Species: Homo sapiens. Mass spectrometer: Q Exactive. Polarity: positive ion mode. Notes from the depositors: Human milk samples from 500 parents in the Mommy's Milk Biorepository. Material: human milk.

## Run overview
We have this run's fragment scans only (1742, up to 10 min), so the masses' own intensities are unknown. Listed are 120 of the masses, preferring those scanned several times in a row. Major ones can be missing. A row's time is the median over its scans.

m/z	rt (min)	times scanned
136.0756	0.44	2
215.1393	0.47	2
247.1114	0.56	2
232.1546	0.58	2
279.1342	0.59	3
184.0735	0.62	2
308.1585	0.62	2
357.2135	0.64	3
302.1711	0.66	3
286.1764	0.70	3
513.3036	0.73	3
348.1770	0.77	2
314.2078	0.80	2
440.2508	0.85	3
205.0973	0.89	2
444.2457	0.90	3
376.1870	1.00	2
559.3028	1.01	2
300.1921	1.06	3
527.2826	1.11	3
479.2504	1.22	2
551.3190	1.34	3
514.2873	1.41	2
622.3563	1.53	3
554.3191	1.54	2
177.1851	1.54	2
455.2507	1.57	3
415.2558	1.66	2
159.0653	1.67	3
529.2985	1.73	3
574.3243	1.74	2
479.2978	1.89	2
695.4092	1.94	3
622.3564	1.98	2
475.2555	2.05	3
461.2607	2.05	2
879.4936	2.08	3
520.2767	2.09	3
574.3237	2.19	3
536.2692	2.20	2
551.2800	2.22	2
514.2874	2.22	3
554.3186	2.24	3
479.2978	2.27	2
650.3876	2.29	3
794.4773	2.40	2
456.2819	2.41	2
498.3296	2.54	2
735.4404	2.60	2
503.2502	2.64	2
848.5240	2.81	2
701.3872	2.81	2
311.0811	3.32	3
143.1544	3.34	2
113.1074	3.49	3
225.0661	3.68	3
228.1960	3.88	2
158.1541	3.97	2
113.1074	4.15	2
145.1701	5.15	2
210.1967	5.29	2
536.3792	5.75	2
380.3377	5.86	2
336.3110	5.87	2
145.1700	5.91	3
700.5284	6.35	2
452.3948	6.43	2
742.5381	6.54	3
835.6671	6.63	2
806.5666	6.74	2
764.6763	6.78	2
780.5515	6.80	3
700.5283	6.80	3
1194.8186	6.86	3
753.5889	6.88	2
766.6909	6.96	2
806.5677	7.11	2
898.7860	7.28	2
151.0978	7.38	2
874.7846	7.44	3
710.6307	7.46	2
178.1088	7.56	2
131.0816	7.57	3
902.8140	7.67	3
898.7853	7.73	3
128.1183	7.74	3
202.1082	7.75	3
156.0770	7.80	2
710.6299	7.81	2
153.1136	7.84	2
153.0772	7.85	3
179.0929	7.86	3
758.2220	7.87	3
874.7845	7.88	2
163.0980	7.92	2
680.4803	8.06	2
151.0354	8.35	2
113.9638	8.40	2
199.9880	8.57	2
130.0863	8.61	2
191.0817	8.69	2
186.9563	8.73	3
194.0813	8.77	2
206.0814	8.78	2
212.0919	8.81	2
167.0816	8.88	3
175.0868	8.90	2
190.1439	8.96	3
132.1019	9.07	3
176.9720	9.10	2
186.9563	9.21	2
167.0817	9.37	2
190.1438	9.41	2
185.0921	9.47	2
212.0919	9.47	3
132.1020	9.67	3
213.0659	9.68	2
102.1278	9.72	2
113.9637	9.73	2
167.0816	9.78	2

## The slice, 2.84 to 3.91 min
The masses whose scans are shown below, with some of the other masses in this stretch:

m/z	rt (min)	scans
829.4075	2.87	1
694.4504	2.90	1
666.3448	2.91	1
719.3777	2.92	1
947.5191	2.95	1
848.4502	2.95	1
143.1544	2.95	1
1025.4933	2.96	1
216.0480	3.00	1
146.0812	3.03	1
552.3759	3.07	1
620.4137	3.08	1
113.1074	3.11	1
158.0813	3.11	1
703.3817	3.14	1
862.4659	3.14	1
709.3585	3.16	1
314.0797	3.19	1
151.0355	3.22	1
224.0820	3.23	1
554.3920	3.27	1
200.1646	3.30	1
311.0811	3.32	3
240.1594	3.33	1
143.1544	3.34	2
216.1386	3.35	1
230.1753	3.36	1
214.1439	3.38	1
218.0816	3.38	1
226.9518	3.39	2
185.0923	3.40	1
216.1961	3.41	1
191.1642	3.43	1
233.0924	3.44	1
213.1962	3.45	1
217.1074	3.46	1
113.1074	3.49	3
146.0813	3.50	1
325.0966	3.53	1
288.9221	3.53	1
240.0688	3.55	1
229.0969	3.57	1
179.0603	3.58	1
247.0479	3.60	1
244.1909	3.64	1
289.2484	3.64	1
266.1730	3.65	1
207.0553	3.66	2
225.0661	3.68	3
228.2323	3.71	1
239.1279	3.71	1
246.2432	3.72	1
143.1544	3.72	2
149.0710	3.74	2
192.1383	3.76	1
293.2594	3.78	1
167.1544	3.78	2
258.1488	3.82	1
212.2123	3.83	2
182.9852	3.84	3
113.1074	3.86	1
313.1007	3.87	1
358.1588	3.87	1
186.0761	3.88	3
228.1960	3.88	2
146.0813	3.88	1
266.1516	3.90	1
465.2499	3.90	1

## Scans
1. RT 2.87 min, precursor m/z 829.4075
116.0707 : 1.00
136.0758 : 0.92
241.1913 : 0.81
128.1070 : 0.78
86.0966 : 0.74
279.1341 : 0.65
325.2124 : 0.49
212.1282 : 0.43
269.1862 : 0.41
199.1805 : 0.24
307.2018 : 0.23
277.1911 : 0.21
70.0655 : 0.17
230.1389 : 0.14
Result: By mass alone: 136.0758 C8H10NO+, 128.1070 C7H14NO+, 116.0707 C5H10NO2+, 86.0966 C5H12N+, 70.0655 C4H8N+. Possible markers: 136.0758 (tyrosine immonium), 86.0966 (leucine or isoleucine immonium), 70.0655 (proline immonium). No confident formula. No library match.

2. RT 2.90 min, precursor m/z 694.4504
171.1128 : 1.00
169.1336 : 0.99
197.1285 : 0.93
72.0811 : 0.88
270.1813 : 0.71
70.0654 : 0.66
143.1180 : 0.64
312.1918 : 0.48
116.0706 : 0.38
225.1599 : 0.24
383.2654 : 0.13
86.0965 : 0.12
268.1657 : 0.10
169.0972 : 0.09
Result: Likely formula C34H59N7O8 ([M+H]+, ion C34H60N7O8+). (p = 0.94). Class: Polypeptides.
Annotated peaks: 312.1918 C15H26N3O4+ | 270.1813 C13H24N3O3+ | 268.1657 C13H22N3O3+ | 225.1599 C12H21N2O2+ | 197.1285 C10H17N2O2+ | 171.1128 C8H15N2O2+ | 169.1336 C9H17N2O+ | 169.0972 C8H13N2O2+ | 143.1180 C7H15N2O+ | 116.0706 C5H10NO2+ | 86.0965 C5H12N+ | 72.0811 C4H10N+ | 70.0654 C4H8N+

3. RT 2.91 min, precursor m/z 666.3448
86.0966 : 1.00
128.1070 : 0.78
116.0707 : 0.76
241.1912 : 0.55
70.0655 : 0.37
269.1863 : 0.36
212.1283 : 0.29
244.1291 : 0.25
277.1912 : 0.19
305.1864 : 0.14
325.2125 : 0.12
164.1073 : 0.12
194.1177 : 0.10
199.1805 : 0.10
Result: Candidate ion formulas, none certain: C29H52N3O14+, score 0.86. Top candidate: [M+H]+ of C29H51N3O14. If C29H52N3O14+: peaks explained: 325.2125 C17H29N2O4+, 305.1864 C17H25N2O3+, 277.1912 C16H25N2O2+, 269.1863 C14H25N2O3+, 244.1291 C10H18N3O4+, 241.1912 C13H25N2O2+, 212.1283 C11H18NO3+, 199.1805 C11H23N2O+, 194.1177 C11H16NO2+, 164.1073 C10H14NO+, 128.1070 C7H14NO+, 116.0707 C5H10NO2+, 86.0966 C5H12N+, 70.0655 C4H8N+. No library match.

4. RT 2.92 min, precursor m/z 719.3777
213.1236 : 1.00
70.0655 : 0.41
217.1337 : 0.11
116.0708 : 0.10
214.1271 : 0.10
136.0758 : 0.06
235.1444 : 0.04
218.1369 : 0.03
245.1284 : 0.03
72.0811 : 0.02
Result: By mass alone: 136.0758 C8H10NO+, 116.0708 C5H10NO2+, 70.0655 C4H8N+. Possible markers: 70.0655 (proline immonium). No confident formula. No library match.

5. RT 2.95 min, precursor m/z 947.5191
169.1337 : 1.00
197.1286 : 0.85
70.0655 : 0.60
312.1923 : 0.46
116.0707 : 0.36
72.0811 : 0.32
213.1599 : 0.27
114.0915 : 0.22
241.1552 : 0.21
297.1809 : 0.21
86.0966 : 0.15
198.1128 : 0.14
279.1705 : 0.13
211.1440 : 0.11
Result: By mass alone: 169.1337 C9H17N2O+, 116.0707 C5H10NO2+, 114.0915 C6H12NO+, 86.0966 C5H12N+, 72.0811 C4H10N+, 70.0655 C4H8N+. Possible markers: 86.0966 (leucine or isoleucine immonium), 70.0655 (proline immonium). No confident formula. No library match.

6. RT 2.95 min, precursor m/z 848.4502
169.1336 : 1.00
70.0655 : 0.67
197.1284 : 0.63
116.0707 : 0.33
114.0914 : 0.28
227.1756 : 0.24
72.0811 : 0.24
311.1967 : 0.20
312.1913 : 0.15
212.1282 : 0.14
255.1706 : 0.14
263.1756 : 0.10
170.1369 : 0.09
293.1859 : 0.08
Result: By mass alone: 169.1336 C9H17N2O+, 116.0707 C5H10NO2+, 114.0914 C6H12NO+, 72.0811 C4H10N+, 70.0655 C4H8N+. Possible markers: 70.0655 (proline immonium). No confident formula. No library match.

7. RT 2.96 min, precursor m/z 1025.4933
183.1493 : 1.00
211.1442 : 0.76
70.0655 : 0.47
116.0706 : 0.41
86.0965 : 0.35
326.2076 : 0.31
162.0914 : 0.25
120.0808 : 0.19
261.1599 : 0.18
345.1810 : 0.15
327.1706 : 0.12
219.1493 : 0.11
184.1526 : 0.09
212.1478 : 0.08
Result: By mass alone: 120.0808 C8H10N+, 116.0706 C5H10NO2+, 86.0965 C5H12N+, 70.0655 C4H8N+. Possible markers: 120.0808 (phenylalanine immonium), 86.0965 (leucine or isoleucine immonium), 70.0655 (proline immonium). No confident formula. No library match.

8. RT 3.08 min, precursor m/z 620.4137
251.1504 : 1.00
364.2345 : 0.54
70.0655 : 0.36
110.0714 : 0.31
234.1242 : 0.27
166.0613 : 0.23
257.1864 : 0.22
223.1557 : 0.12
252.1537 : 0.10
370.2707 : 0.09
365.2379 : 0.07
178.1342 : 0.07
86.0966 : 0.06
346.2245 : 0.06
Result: By mass alone: 110.0714 C5H8N3+, 86.0966 C5H12N+, 70.0655 C4H8N+. Possible markers: 110.0714 (histidine immonium), 70.0655 (proline immonium). No confident formula. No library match.

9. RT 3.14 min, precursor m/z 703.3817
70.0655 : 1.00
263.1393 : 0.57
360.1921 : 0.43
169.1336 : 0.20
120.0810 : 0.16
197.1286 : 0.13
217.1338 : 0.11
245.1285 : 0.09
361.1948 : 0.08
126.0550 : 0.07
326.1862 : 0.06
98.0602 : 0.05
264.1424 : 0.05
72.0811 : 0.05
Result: By mass alone: 169.1336 C9H17N2O+, 126.0550 C6H8NO2+, 120.0810 C8H10N+, 98.0602 C5H8NO+, 70.0655 C4H8N+. Possible markers: 120.0810 (phenylalanine immonium), 70.0655 (proline immonium). No confident formula. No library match.

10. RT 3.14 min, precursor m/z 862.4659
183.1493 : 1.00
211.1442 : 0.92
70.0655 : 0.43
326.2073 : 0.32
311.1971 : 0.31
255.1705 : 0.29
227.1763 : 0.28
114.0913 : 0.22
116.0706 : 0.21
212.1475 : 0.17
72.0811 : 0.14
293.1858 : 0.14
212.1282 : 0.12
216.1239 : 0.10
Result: By mass alone: 116.0706 C5H10NO2+, 114.0913 C6H12NO+, 72.0811 C4H10N+, 70.0655 C4H8N+. Possible markers: 70.0655 (proline immonium). No confident formula. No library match.

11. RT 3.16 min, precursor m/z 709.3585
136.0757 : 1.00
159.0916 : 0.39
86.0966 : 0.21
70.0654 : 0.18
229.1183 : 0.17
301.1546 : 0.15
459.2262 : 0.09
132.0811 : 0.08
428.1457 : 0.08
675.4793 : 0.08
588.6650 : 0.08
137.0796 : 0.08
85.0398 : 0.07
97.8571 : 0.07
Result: By mass alone: 159.0916 C10H11N2+, 136.0757 C8H10NO+, 132.0811 C9H10N+, 86.0966 C5H12N+, 85.0398 C3H5N2O+, 70.0654 C4H8N+. Possible markers: 159.0916 (tryptophan immonium), 136.0757 (tyrosine immonium), 86.0966 (leucine or isoleucine immonium). No confident formula. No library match.

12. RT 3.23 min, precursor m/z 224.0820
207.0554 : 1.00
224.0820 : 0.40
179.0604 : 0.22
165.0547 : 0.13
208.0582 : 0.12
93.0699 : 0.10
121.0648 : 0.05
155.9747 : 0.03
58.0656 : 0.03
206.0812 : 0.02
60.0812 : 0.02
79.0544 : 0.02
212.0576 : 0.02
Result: Likely phenazine-1-carboxamide, NC(=O)c1cccc2nc3ccccc3nc12 (C13H9N3O, [M+H]+). (p = 0.87). Class: Diazanaphthalenes.
Annotated peaks: 224.0820 C13H10N3O+ precursor | 207.0554 C13H7N2O+ (NH3 lost) | 179.0604 C12H7N2+ (CH3NO lost)
Structure candidates for C13H9N3O [M+H]+, most likely first: phenazine-1-carboxamide, NC(=O)c1cccc2nc3ccccc3nc12 87% | other 13%

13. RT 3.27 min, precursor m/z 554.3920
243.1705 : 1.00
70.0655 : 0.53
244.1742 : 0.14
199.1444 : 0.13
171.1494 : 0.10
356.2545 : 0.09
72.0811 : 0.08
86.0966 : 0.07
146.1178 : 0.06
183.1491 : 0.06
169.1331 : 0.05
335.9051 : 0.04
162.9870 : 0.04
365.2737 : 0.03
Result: Ion formula probably C28H52N5O6+. (p = 0.78).
Annotated peaks: 356.2545 C18H34N3O4+ (C10H18N2O2 lost) | 243.1705 C12H23N2O3+ | 199.1444 C10H19N2O2+ | 183.1491 C10H19N2O+ | 171.1494 C9H19N2O+ | 169.1331 C9H17N2O+ | 146.1178 C7H16NO2+ | 86.0966 C5H12N+ | 72.0811 C4H10N+ | 70.0655 C4H8N+
Structure candidates for C28H51N5O6 [M+H]+, most likely first: CCC(C)C(NC(=O)C(CCCCN(C)C)NC(C)=O)C(=O)N1CCCC1C(=O)NC(CC(C)C)C(=O)OC (in silico) 13% | CC(C)CC(NC(=O)OC(C)(C)C)C(=O)NC(CC(C)C)C(=O)NC(CC(C)C)C(=O)N1CCCC1C(N)=O 4% | other 83%

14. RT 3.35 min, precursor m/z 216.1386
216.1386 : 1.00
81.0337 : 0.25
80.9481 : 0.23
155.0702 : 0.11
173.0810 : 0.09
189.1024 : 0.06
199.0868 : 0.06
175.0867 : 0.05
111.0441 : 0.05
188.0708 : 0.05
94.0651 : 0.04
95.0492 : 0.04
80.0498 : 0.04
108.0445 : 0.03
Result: By mass alone: 108.0445 C6H6NO+, 95.0492 C6H7O+, 94.0651 C6H8N+, 81.0337 C5H5O+, 80.0498 C5H6N+. No confident formula. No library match.

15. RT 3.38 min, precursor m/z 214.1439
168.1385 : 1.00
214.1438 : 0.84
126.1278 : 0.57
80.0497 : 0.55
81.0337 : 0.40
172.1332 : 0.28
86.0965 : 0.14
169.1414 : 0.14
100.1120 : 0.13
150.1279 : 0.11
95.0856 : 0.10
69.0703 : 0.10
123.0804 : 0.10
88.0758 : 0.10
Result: Likely formula C11H19NO3 ([M+H]+, ion C11H20NO3+). (p = 0.88). Class: Carboxylic acids and derivatives.
Annotated peaks: 214.1438 C11H20NO3+ precursor | 172.1332 C9H18NO2+ (C2H2O lost) | 168.1385 C10H18NO+ (CH2O2 lost) | 150.1279 C10H16N+ (CH2O2 + H2O lost) | 126.1278 C8H16N+ (C3H4O3 lost) | 123.0804 C8H11O+ (C3H9NO2 lost) | 100.1120 C6H14N+ (C5H6O3 lost) | 95.0856 C7H11+ (C4H9NO3 lost) | 88.0758 C4H10NO+ (C7H10O2 lost) | 86.0965 C5H12N+ (C6H8O3 lost) | 81.0337 C5H5O+ (C6H15NO2 lost) | 80.0497 C5H6N+ (C6H14O3 lost) | 69.0703 C5H9+ (C6H11NO3 lost)
Structure candidates for C11H19NO3 [M+H]+, most likely first: 2-(hex-2-enoylamino)-3-methylbutanoic acid, CCCC=CC(=O)NC(C(=O)O)C(C)C (in silico) 13% | 4-methyl-2-[[(Z)-4-oxopent-2-en-2-yl]amino]pentanoic acid, CC(=O)C=C(C)NC(CC(C)C)C(=O)O 11% | other 76%

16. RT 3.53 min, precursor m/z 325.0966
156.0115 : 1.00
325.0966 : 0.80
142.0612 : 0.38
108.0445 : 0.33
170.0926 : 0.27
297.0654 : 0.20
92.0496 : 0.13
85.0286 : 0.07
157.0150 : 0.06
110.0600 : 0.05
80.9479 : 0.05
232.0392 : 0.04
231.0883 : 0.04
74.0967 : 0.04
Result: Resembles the [M+H]+ spectrum of sulfacytine (CCn1ccc(NS(=O)(=O)c2ccc(N)cc2)nc1=O, m/z 295.0859); the precursor differs by +CH2O. So [M+H]+ of C13H16N4O4S. The formula is firmer than the structure.
Annotated peaks: 325.0966 C13H17N4O4S+ precursor | 170.0926 C7H12N3O2+ (C6H5NO2S lost) | 156.0115 C6H6NO2S+ (C7H11N3O2 lost) | 142.0612 C5H8N3O2+ (C8H9NO2S lost) | 110.0600 C6H8NO+ | 108.0445 C6H6NO+ | 92.0496 C6H6N+

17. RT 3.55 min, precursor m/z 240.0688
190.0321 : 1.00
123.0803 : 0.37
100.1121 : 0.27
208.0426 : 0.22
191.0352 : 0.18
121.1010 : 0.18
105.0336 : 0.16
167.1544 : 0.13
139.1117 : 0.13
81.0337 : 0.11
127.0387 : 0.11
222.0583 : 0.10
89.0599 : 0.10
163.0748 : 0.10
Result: Ion formula probably C11H14NO3S+. The call may need more than this one scan. (p = 0.83).
Annotated peaks: 222.0583 C11H12NO2S+ (H2O lost) | 208.0426 C10H10NO2S+ (CH4O lost) | 190.0321 C10H8NOS+ | 163.0748 C10H11O2+ (CH3NOS lost) | 127.0387 C6H7O3+ (C5H7NS lost) | 123.0803 C8H11O+ (C3H3NO2S lost) | 121.1010 C9H13+ (C2HNO3S lost) | 105.0336 C7H5O+ (C4H9NO2S lost) | 81.0337 C5H5O+ (C6H9NO2S lost)

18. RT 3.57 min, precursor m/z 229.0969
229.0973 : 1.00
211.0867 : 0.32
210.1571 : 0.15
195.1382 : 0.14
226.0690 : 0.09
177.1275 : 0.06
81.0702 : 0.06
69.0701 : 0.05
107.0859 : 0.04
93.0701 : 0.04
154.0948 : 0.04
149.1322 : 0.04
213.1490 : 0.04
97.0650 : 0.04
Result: Neutral losses: H2O to 211.0867. By mass alone: 149.1322 C11H17+, 107.0859 C8H11+, 97.0650 C6H9O+, 93.0701 C7H9+, 81.0702 C6H9+, 69.0701 C5H9+. No confident formula. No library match.

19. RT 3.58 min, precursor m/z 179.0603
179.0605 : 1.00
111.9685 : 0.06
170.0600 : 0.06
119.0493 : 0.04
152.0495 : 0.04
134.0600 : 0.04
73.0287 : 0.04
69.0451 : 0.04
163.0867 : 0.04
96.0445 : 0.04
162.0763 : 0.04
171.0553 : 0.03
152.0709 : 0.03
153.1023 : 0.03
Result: Composition C12H7N2+; not identified further. May be an in-source fragment.

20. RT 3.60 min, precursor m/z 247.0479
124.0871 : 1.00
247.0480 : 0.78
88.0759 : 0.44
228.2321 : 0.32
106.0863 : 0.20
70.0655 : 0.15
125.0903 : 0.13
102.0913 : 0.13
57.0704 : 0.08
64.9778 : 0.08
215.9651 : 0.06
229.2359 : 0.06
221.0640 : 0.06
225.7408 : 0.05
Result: Composition C13H8N2NaO2+; not identified further. This ion alone may not settle the call.

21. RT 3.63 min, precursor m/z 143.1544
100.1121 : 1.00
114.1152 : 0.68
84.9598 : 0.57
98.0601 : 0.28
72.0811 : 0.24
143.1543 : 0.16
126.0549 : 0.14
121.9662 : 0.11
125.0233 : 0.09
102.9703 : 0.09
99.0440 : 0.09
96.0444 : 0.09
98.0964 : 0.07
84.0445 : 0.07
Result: Likely formula C8H18N2 ([M+H]+, ion C8H19N2+). (p = 0.81).
Annotated peaks: 143.1543 C8H19N2+ precursor | 100.1121 C6H14N+ (C2H5N lost) | 98.0964 C6H12N+ (C2H7N lost) | 72.0811 C4H10N+ (C4H9N lost)

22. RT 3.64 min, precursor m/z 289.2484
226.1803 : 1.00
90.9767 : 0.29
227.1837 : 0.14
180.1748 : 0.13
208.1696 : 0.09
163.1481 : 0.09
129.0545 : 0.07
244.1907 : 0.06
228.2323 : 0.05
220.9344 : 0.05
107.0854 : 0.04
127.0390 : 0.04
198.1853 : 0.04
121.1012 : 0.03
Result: Ion formula probably C15H33N2O3+. (p = 0.61).
Annotated peaks: 244.1907 C13H26NO3+ (C2H7N lost) | 228.2323 C14H30NO+ (CH3NO2 lost) | 226.1803 C13H24NO2+ | 208.1696 C13H22NO+ | 180.1748 C12H22N+ | 163.1481 C12H19+ | 129.0545 C6H9O3+ | 107.0854 C8H11+

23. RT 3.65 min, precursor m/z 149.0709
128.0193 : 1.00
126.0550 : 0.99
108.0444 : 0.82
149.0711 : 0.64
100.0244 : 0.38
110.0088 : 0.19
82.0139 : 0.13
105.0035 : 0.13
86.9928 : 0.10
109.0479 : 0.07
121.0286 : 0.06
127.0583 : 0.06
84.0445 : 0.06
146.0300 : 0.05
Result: Composition C8H9N2O+; not identified further. This scan alone may not settle the call. Some main peaks are unassigned, so the spectrum may be mixed.

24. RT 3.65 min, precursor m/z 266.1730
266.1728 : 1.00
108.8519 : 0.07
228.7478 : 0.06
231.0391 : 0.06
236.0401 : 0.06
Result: Composition C13H25NNaO3+; not identified further. This ion alone may not settle the call.

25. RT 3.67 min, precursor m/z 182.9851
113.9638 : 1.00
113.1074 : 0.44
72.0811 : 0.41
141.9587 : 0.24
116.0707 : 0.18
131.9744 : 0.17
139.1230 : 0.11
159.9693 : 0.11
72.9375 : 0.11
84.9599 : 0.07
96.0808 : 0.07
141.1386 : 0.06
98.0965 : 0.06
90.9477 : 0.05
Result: Likely inorganic or metal-containing ion. (p = 0.80)

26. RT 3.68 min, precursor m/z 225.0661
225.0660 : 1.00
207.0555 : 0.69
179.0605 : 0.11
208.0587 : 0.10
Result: [M+H]+ of C13H8N2O2: phenazine-1-carboxylic acid, O=C(O)c1cccc2nc3ccccc3nc12. (p = 0.95). Class: Diazanaphthalenes.
Annotated peaks: 225.0660 C13H9N2O2+ precursor | 207.0555 C13H7N2O+ (H2O lost) | 179.0605 C12H7N2+ (CH2O2 lost)
Structure candidates for C13H8N2O2 [M+H]+, most likely first: phenazine-1-carboxylic acid, O=C(O)c1cccc2nc3ccccc3nc12 95% | other 5%

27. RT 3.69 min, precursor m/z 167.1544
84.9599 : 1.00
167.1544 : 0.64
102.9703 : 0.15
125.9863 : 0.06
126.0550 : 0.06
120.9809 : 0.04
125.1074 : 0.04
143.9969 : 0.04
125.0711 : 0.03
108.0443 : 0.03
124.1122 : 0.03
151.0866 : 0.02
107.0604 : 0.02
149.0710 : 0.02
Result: Ion formula probably C10H19N2+. This ion alone may not settle the call. Some main peaks are unassigned, so the spectrum may be mixed.

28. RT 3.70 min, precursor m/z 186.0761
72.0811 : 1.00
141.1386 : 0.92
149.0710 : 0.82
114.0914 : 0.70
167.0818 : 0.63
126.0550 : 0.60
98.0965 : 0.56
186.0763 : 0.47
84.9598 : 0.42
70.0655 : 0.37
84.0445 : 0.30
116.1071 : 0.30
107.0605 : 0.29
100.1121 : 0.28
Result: Ion formula probably C8H12NO4+.

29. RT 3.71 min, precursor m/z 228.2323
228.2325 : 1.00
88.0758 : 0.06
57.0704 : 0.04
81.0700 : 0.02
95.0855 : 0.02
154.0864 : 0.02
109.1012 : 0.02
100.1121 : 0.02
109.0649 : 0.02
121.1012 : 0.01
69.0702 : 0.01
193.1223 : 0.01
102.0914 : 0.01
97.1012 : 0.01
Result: Likely formula C14H29NO ([M+H]+, ion C14H30NO+). (p = 0.85).
Annotated peaks: 228.2325 C14H30NO+ precursor | 121.1012 C9H13+ | 109.1012 C8H13+ | 102.0914 C5H12NO+ (C9H18 lost) | 100.1121 C6H14N+ (C8H16O lost) | 97.1012 C7H13+ (C7H17NO lost) | 95.0855 C7H11+ | 88.0758 C4H10NO+ (C10H20 lost) | 81.0700 C6H9+ | 69.0702 C5H9+ (C9H21NO lost) | 57.0704 C4H9+ (C10H21NO lost)
Structure candidates, most likely first: Tetradecanamide, CCCCCCCCCCCCCC(N)=O as [M+H]+ 46% | tetradec-8-en-2-one, CCCCCC=CCCCCCC(C)=O as [M+NH4]+ 10% | other 44%

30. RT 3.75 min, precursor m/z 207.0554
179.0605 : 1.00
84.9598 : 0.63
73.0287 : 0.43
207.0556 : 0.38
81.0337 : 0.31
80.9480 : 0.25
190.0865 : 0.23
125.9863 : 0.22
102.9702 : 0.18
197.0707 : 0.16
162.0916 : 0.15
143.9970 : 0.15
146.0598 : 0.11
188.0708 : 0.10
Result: Appears at about the same time as scan 26, and the two masses fit one molecule, C13H8N2O2, as [M+H]+ there and [M+H-H2O]+ here. That would make the ion C13H7N2O+.

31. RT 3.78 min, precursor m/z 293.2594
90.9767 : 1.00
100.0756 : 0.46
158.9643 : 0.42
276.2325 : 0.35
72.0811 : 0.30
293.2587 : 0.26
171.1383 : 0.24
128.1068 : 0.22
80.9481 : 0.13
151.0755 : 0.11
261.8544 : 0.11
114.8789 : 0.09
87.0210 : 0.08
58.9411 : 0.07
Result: Neutral losses: NH3 to 276.2325. By mass alone: 128.1068 C7H14NO+, 100.0756 C5H10NO+, 72.0811 C4H10N+. No confident formula. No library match.

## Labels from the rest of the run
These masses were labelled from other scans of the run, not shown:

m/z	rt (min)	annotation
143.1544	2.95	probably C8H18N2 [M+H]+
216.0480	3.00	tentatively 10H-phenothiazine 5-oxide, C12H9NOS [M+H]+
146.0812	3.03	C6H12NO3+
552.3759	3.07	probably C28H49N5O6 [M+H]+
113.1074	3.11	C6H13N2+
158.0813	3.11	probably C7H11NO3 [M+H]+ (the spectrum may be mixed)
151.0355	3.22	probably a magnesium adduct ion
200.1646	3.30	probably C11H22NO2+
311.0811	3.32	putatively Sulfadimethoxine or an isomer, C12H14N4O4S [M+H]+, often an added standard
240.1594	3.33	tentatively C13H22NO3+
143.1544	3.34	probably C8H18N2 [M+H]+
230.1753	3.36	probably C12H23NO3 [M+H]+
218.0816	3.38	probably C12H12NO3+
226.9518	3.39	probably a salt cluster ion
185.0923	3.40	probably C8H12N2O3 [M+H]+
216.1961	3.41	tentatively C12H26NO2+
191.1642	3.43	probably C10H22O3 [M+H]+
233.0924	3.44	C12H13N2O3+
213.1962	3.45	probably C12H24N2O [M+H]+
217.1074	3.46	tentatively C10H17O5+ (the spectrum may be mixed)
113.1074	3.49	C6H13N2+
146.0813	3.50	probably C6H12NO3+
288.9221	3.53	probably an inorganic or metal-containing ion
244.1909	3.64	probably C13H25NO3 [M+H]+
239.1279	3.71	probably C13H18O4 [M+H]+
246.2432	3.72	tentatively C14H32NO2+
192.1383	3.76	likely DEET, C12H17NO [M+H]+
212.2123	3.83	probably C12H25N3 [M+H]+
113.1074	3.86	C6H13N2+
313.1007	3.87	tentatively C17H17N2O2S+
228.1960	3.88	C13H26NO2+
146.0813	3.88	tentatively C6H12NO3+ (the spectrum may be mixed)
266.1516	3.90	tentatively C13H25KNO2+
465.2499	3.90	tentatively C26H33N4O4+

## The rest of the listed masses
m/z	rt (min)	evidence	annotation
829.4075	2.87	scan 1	no label
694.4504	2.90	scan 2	probably C34H59N7O8 [M+H]+
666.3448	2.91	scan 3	no label
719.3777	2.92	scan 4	no label
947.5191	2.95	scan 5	no label
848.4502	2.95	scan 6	no label
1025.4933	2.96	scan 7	no label
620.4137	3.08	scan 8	no label
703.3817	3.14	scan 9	no label
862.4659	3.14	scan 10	no label
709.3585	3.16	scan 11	no label
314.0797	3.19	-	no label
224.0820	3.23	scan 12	likely phenazine-1-carboxamide, C13H9N3O [M+H]+
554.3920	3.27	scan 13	tentatively C28H52N5O6+
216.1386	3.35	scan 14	no label
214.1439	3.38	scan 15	probably C11H19NO3 [M+H]+
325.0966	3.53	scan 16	probably C13H16N4O4S [M+H]+
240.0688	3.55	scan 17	tentatively C11H14NO3S+
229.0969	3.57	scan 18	no label
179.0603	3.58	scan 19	probably C12H7N2+
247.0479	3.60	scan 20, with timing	probably [M+Na]+ of the molecule that gives 225.0661 (phenazine-1-carboxylic acid)
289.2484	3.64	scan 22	tentatively C15H33N2O3+
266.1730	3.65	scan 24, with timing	probably [M+Na]+ of the molecule that gives 244.1909 (C13H25NO3)
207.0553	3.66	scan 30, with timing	probably [M+H-H2O]+ of the molecule that gives 225.0661 (phenazine-1-carboxylic acid)
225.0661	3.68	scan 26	phenazine-1-carboxylic acid, C13H8N2O2 [M+H]+
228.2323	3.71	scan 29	probably C14H29NO [M+H]+
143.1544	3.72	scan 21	probably C8H18N2 [M+H]+
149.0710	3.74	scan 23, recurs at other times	probably C8H9N2O+ (the spectrum may be mixed) (perhaps background, or a peak's tail)
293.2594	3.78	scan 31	no label
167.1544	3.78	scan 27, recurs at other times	tentatively C10H19N2+ (the spectrum may be mixed) (perhaps background, or a peak's tail)
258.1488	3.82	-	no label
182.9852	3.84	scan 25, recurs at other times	probably an inorganic or metal-containing ion (perhaps background, or a peak's tail)
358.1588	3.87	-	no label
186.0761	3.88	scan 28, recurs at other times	tentatively C8H12NO4+ (perhaps background, or a peak's tail)

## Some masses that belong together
- At 3.64 min, 2 masses probably come from one molecule, C13H25NO3: 244.1909 [M+H]+ and 266.1730 [M+Na]+.
- At 3.68 min, 3 masses probably come from one molecule, phenazine-1-carboxylic acid (C13H8N2O2): 225.0661 [M+H]+, 247.0479 [M+Na]+ and 207.0553 [M+H-H2O]+.